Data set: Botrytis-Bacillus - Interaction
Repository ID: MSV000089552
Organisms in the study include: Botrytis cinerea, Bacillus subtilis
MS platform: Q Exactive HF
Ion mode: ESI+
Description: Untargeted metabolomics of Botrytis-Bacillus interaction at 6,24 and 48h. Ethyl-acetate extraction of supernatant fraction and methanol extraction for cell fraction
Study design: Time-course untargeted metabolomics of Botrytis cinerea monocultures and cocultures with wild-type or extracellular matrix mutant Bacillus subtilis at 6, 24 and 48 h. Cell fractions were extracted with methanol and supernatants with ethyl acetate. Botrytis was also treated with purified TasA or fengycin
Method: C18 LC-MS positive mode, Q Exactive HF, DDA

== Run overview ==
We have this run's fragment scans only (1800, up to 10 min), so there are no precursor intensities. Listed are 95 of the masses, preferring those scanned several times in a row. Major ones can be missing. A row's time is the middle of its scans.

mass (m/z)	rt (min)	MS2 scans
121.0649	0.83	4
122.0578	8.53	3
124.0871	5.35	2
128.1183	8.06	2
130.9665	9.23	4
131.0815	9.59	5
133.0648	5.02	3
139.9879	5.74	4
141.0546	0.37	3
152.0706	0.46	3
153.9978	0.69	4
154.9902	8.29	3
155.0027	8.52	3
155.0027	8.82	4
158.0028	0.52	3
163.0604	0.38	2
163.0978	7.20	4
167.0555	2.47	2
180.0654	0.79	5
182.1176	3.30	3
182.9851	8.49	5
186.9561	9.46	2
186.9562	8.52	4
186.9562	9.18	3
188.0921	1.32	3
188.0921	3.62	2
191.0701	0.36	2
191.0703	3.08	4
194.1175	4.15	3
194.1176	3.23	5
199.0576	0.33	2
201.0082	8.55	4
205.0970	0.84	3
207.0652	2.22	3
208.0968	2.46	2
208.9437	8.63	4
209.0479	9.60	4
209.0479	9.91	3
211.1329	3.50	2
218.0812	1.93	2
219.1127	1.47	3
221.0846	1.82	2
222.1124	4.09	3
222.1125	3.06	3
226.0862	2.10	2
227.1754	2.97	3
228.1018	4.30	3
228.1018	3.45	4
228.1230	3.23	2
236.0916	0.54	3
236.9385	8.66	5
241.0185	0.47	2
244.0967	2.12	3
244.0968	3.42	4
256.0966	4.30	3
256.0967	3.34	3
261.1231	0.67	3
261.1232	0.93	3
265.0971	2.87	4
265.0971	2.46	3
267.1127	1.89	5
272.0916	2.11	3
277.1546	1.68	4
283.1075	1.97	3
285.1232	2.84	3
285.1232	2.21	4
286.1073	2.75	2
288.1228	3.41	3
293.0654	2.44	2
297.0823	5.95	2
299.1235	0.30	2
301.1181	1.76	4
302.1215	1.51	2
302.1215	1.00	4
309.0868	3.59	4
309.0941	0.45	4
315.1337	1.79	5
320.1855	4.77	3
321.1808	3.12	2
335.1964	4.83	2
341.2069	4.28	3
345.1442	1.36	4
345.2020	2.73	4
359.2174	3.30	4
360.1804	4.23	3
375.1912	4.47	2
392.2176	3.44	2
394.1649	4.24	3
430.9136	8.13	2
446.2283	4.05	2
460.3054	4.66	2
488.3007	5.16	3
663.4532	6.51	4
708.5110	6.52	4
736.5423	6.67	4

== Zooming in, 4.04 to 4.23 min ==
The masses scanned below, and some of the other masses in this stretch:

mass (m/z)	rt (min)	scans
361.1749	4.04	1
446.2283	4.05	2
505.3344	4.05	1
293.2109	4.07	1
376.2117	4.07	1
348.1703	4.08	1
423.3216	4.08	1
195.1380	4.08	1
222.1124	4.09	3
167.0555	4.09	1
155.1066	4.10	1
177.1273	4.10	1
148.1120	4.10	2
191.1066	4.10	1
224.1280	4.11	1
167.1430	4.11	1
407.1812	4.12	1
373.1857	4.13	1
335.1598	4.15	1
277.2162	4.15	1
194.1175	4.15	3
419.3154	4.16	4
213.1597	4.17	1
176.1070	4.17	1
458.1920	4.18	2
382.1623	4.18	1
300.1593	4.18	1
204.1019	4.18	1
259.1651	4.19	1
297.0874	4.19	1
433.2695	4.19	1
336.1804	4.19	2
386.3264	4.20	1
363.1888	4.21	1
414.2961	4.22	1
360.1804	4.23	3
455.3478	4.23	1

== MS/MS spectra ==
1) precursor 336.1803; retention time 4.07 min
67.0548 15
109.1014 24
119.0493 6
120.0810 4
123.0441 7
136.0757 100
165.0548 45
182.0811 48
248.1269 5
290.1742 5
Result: C18H26NO5+; most likely C18H25NO5 as [M+H]+. No structure assigned. (p = 0.99). Likely class: Carboxylic acids and derivatives.
Candidates for C18H25NO5 [M+H]+, with the chance of each: 3-(4-hydroxyphenyl)-2-(3-oxononanoylamino)propanoic acid, CCCCCCC(=O)CC(=O)NC(Cc1ccc(O)cc1)C(=O)O: 0.19 | CC(=O)CCCCCCC(=O)NC(Cc1ccc(O)cc1)C(=O)O (in silico): 0.09 | something else: 0.72
Annotated peaks: 67.0548 C5H7+ | 109.1014 C8H13+ | 119.0493 C8H7O+ | 120.0810 C8H10N+ | 123.0441 C7H7O2+ | 136.0757 C8H10NO+ | 165.0548 C9H9O3+ | 182.0811 C9H12NO3+

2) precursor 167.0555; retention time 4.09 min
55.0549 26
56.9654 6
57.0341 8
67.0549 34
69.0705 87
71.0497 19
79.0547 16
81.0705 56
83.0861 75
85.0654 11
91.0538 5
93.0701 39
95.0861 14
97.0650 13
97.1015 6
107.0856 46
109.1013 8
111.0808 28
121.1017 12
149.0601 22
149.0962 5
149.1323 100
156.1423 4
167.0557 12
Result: By mass alone: 97.0650 C6H9O+, 57.0341 C3H5O+.

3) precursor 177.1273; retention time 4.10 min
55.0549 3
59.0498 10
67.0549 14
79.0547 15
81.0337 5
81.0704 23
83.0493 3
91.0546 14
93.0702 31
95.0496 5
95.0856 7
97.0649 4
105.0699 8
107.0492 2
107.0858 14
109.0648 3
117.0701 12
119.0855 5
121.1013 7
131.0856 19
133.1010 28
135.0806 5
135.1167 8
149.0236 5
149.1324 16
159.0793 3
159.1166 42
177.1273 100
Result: Composition C12H17O+; not identified further. (p = 1.00).
Annotated peaks: 55.0549 C4H7+ | 59.0498 C3H7O+ | 67.0549 C5H7+ | 79.0547 C6H7+ (C6H10O lost) | 81.0337 C5H5O+ (C7H12 lost) | 81.0704 C6H9+ (C6H8O lost) | 83.0493 C5H7O+ (C7H10 lost) | 91.0546 C7H7+ (C5H10O lost) | 93.0702 C7H9+ (C5H8O lost) | 95.0496 C6H7O+ (C6H10 lost) | 95.0856 C7H11+ (C5H6O lost) | 97.0649 C6H9O+ (C6H8 lost) | 105.0699 C8H9+ (C4H8O lost) | 107.0492 C7H7O+ (C5H10 lost) | 107.0858 C8H11+ (C4H6O lost) | 109.0648 C7H9O+ (C5H8 lost) | 117.0701 C9H9+ (C3H8O lost) | 119.0855 C9H11+ (C3H6O lost) | 121.1013 C9H13+ (C3H4O lost) | 131.0856 C10H11+ (C2H6O lost) | 133.1010 C10H13+ (C2H4O lost) | 135.0806 C9H11O+ (C3H6 lost) | 135.1167 C10H15+ (C2H2O lost) | 149.1324 C11H17+ (CO lost) | 159.1166 C12H15+ (H2O lost) | 177.1273 C12H17O+ precursor

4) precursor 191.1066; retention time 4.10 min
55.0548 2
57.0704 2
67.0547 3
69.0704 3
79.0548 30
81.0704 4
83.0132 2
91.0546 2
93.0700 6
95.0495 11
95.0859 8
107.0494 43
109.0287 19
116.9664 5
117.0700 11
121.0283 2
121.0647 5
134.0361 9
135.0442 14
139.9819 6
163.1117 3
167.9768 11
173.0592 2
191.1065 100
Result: Composition C12H15O2+; not identified further. (p = 0.99).
Annotated peaks: 55.0548 C4H7+ | 57.0704 C4H9+ | 67.0547 C5H7+ | 69.0704 C5H9+ | 79.0548 C6H7+ | 81.0704 C6H9+ | 83.0132 C4H3O2+ | 91.0546 C7H7+ | 93.0700 C7H9+ (C5H6O2 lost) | 95.0495 C6H7O+ (C6H8O lost) | 95.0859 C7H11+ (C5H4O2 lost) | 107.0494 C7H7O+ (C5H8O lost) | 109.0287 C6H5O2+ (C6H10 lost) | 117.0700 C9H9+ (C3H6O2 lost) | 121.0283 C7H5O2+ (C5H10 lost) | 121.0647 C8H9O+ (C4H6O lost) | 134.0361 C8H6O2+• | 135.0442 C8H7O2+ (C4H8 lost) | 163.1117 C11H15O+ (CO lost) | 191.1065 C12H15O2+ precursor

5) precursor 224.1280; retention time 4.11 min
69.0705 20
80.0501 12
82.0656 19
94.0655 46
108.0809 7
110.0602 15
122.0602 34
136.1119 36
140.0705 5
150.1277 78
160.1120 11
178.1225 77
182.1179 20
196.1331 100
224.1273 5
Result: Composition C12H18NO3+; not identified further. (p = 1.00).
Annotated peaks: 69.0705 C5H9+ | 80.0501 C5H6N+ | 82.0656 C5H8N+ | 94.0655 C6H8N+ | 108.0809 C7H10N+ | 110.0602 C6H8NO+ | 122.0602 C7H8NO+ | 136.1119 C9H14N+ (C3H4O3 lost) | 140.0705 C7H10NO2+ (C5H8O lost) | 150.1277 C10H16N+ (C2H2O3 lost) | 160.1120 C11H14N+ (CH2O2 + H2O lost) | 178.1225 C11H16NO+ (CH2O2 lost) | 182.1179 C10H16NO2+ (C2H2O lost) | 196.1331 C11H18NO2+ (CO lost) | 224.1273 C12H18NO3+ precursor

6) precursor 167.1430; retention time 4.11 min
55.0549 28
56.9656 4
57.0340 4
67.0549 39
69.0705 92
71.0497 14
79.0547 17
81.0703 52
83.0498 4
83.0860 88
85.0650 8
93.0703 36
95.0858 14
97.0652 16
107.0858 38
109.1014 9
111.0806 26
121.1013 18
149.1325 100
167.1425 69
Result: Composition C11H19O+; not identified further. (p = 1.00).
Annotated peaks: 55.0549 C4H7+ | 57.0340 C3H5O+ | 67.0549 C5H7+ | 69.0705 C5H9+ (C6H10O lost) | 71.0497 C4H7O+ (C7H12 lost) | 79.0547 C6H7+ (C5H12O lost) | 81.0703 C6H9+ (C5H10O lost) | 83.0498 C5H7O+ (C6H12 lost) | 83.0860 C6H11+ (C5H8O lost) | 85.0650 C5H9O+ (C6H10 lost) | 93.0703 C7H9+ (C4H10O lost) | 95.0858 C7H11+ (C4H8O lost) | 97.0652 C6H9O+ (C5H10 lost) | 107.0858 C8H11+ (C3H8O lost) | 109.1014 C8H13+ (C3H6O lost) | 111.0806 C7H11O+ (C4H8 lost) | 121.1013 C9H13+ (C2H6O lost) | 149.1325 C11H17+ (H2O lost) | 167.1425 C11H19O+ precursor

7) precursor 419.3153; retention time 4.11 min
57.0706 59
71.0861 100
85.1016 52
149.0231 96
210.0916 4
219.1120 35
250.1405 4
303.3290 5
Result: C26H43O4+; most likely C26H42O4 as [M+H]+. No structure assigned. (p = 0.96). Likely class: Benzene and substituted derivatives.
Annotated peaks: 57.0706 C4H9+ | 71.0861 C5H11+ | 85.1016 C6H13+ | 149.0231 C8H5O3+

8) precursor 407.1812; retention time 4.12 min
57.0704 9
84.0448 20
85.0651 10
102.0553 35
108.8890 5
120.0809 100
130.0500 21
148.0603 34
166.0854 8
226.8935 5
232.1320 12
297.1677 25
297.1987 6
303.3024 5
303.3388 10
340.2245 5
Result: C20H27N2O7+; most likely C20H26N2O7 as [M+H]+. No structure assigned. (p = 0.97). Likely class: Carboxylic acids and derivatives.
Candidates for C20H26N2O7 [M+H]+, with the chance of each: CC(C)CC(=O)C(=O)NC(Cc1ccccc1)C(=O)NC(CCC(=O)O)C(=O)O (in silico): 0.09 | CC(C)CC(=O)C(=O)NC(CCC(=O)O)C(=O)NC(Cc1ccccc1)C(=O)O (in silico): 0.05 | something else: 0.86
Annotated peaks: 57.0704 C4H9+ | 84.0448 C4H6NO+ | 85.0651 C5H9O+ | 102.0553 C4H8NO2+ | 120.0809 C8H10N+ | 130.0500 C5H8NO3+ | 148.0603 C5H10NO4+

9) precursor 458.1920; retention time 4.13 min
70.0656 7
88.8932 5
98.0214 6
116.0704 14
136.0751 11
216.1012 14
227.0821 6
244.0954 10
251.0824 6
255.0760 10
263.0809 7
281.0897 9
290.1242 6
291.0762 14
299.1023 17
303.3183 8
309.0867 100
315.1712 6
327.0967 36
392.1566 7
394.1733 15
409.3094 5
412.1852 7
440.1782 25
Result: C23H28N3O7+; most likely C23H27N3O7 as [M+H]+. No structure assigned. (p = 0.95).
Annotated peaks: 70.0656 C4H8N+ | 116.0704 C5H10NO2+ | 136.0751 C8H10NO+ | 227.0821 C13H11N2O2+ | 251.0824 C15H11N2O2+ | 255.0760 C14H11N2O3+ | 263.0809 C16H11N2O2+ | 290.1242 C12H20NO7+ | 299.1023 C16H15N2O4+ | 309.0867 C17H13N2O4+ | 315.1712 C18H23N2O3+ | 394.1733 C19H26N2O7+•

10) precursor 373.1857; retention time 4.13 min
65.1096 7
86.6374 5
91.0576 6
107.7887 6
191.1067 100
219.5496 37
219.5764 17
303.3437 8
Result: Ion formula probably C18H29O8+. A better scan would help confirm this. (p = 0.70).
Annotated peaks: 191.1067 C12H15O2+

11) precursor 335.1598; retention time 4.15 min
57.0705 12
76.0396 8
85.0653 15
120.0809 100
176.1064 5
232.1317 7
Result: C17H23N2O5+; most likely C17H22N2O5 as [M+H]+. No structure assigned. (p = 0.81). Likely class: Carboxylic acids and derivatives.
Annotated peaks: 57.0705 C4H9+ | 76.0396 C2H6NO2+ | 85.0653 C5H9O+ | 120.0809 C8H10N+ | 176.1064 C11H14NO+

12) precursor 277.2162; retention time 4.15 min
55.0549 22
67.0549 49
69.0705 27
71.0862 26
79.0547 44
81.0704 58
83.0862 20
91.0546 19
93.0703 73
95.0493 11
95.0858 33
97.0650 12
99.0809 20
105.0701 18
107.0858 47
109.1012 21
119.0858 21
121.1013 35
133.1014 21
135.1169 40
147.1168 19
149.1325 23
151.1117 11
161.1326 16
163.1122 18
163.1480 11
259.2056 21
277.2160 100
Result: Composition C18H29O2+; not identified further. (p = 1.00).
Annotated peaks: 55.0549 C4H7+ | 67.0549 C5H7+ | 69.0705 C5H9+ | 71.0862 C5H11+ | 79.0547 C6H7+ | 81.0704 C6H9+ | 83.0862 C6H11+ | 91.0546 C7H7+ | 93.0703 C7H9+ | 95.0493 C6H7O+ | 95.0858 C7H11+ | 97.0650 C6H9O+ | 99.0809 C6H11O+ | 105.0701 C8H9+ | 107.0858 C8H11+ | 109.1012 C8H13+ | 119.0858 C9H11+ | 121.1013 C9H13+ | 133.1014 C10H13+ | 135.1169 C10H15+ | 147.1168 C11H15+ | 149.1325 C11H17+ | 151.1117 C10H15O+ | 161.1326 C12H17+ | 163.1122 C11H15O+ | 163.1480 C12H19+ | 259.2056 C18H27O+ (H2O lost) | 277.2160 C18H29O2+ precursor

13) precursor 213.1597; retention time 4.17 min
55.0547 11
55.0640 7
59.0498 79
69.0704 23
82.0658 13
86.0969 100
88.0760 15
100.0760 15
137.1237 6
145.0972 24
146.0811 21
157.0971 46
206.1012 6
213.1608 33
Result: Composition C11H21N2O2+; not identified further. (p = 0.97).
Annotated peaks: 55.0547 C4H7+ | 59.0498 C3H7O+ | 69.0704 C5H9+ | 82.0658 C5H8N+ | 86.0969 C5H12N+ | 88.0760 C4H10NO+ | 100.0760 C5H10NO+ | 145.0972 C6H13N2O2+ (C5H8 lost) | 157.0971 C7H13N2O2+ (C4H8 lost) | 213.1608 C11H21N2O2+ precursor

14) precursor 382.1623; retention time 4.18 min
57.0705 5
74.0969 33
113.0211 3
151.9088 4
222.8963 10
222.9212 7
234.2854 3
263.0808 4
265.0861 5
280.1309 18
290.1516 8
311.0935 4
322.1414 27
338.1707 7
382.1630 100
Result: Ion formula probably C20H25NNaO5+. (p = 0.51).
Annotated peaks: 57.0705 C4H9+ | 74.0969 C4H12N+ | 113.0211 C3H6NaO3+ | 265.0861 C17H13O3+ | 280.1309 C16H19NNaO2+ | 290.1516 C18H21NNaO+ (C2H4O4 lost) | 322.1414 C18H21NNaO3+ (C2H4O2 lost) | 382.1630 C20H25NNaO5+ precursor

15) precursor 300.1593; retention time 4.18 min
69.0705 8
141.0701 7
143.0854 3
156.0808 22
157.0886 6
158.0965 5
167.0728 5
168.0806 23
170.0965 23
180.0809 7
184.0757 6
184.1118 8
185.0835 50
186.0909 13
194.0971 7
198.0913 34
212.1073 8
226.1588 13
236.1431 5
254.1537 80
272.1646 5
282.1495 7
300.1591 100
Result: Composition C18H22NO3+; not identified further. (p = 1.00). Likely class: Carboxylic acids and derivatives.
Annotated peaks: 69.0705 C5H9+ | 141.0701 C11H9+ | 143.0854 C11H11+ | 156.0808 C11H10N+ | 158.0965 C11H12N+ | 168.0806 C12H10N+ | 170.0965 C12H12N+ | 180.0809 C13H10N+ | 184.0757 C12H10NO+ | 184.1118 C13H14N+ | 185.0835 C12H11NO+• | 186.0909 C12H12NO+ | 194.0971 C14H12N+ | 198.0913 C13H12NO+ | 212.1073 C14H14NO+ (C4H8O2 lost) | 226.1588 C16H20N+ (C2H2O3 lost) | 236.1431 C17H18N+ (CH2O2 + H2O lost) | 254.1537 C17H20NO+ (CH2O2 lost) | 272.1646 C17H22NO2+ (CO lost) | 282.1495 C18H20NO2+ (H2O lost) | 300.1591 C18H22NO3+ precursor

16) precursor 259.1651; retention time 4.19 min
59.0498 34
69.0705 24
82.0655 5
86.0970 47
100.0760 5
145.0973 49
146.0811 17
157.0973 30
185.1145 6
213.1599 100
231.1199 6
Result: [M+H]+ of C12H22N2O4; a weak lead is CC(C)CC(=NO)C(=O)NC(CC(C)C)C(=O)O or something close to it. (p = 0.59). Likely class: Carboxylic acids and derivatives.
Annotated peaks: 59.0498 C3H7O+ | 69.0705 C5H9+ | 82.0655 C5H8N+ | 86.0970 C5H12N+ | 100.0760 C5H10NO+ | 145.0973 C6H13N2O2+ | 146.0811 C6H12NO3+ | 157.0973 C7H13N2O2+ | 213.1599 C11H21N2O2+ (CH2O2 lost)

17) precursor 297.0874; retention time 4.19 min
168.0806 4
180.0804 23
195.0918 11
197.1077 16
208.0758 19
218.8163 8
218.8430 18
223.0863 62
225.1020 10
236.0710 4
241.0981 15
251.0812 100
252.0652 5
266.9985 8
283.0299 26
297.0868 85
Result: Composition C16H13N2O4+; not identified further. (p = 0.97).
Annotated peaks: 168.0806 C12H10N+ | 180.0804 C13H10N+ | 195.0918 C13H11N2+ | 197.1077 C13H13N2+ (C3O4 lost) | 208.0758 C14H10NO+ (C2H3NO3 lost) | 223.0863 C14H11N2O+ (C2H2O3 lost) | 225.1020 C14H13N2O+ (C2O3 lost) | 236.0710 C15H10NO2+ (CH3NO2 lost) | 241.0981 C14H13N2O2+ (C2O2 lost) | 251.0812 C15H11N2O2+ (CH2O2 lost) | 252.0652 C15H10NO3+ (CH3NO lost) | 297.0868 C16H13N2O4+ precursor

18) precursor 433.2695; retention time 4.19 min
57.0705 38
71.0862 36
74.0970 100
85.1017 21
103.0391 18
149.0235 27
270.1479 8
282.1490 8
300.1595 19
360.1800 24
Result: By mass alone: 103.0391 C4H7O3+, 85.1017 C6H13+, 74.0970 C4H12N+.

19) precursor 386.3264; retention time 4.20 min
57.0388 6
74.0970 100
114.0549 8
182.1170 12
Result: Composition C22H44NO4+; not identified further. (p = 1.00).
Annotated peaks: 74.0970 C4H12N+ | 114.0549 C5H8NO2+ | 182.1170 C10H16NO2+

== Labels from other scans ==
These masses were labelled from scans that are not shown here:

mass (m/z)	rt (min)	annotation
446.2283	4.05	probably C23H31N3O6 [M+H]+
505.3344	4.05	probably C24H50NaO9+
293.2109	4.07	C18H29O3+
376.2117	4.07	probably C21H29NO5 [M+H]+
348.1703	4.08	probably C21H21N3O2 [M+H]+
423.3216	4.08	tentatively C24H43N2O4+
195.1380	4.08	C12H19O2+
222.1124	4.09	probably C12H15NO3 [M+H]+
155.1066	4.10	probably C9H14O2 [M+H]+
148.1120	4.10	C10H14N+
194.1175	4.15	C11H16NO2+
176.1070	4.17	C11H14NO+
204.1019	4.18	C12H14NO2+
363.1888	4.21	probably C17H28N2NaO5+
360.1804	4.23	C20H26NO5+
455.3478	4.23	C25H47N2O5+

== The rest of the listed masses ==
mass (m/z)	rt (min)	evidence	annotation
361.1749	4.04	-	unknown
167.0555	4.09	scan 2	unknown
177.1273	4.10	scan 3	C12H17O+
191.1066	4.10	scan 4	C12H15O2+
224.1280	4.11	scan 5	C12H18NO3+
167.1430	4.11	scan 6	C11H19O+
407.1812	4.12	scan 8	probably C20H26N2O7 [M+H]+
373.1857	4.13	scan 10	tentatively C18H29O8+
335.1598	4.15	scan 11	probably C17H22N2O5 [M+H]+
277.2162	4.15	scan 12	C18H29O2+
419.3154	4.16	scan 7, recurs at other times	probably C26H42O4 [M+H]+ (perhaps background, or a peak's tail)
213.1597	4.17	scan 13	C11H21N2O2+
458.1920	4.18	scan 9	probably C23H27N3O7 [M+H]+
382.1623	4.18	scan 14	tentatively C20H25NNaO5+
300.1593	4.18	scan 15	C18H22NO3+
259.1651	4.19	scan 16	tentatively CC(C)CC(=NO)C(=O)NC(CC(C)C)C(=O)O or an isomer, C12H22N2O4 [M+H]+
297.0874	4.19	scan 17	C16H13N2O4+
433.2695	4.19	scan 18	unknown
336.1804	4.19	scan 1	probably C18H25NO5 [M+H]+
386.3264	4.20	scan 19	C22H44NO4+
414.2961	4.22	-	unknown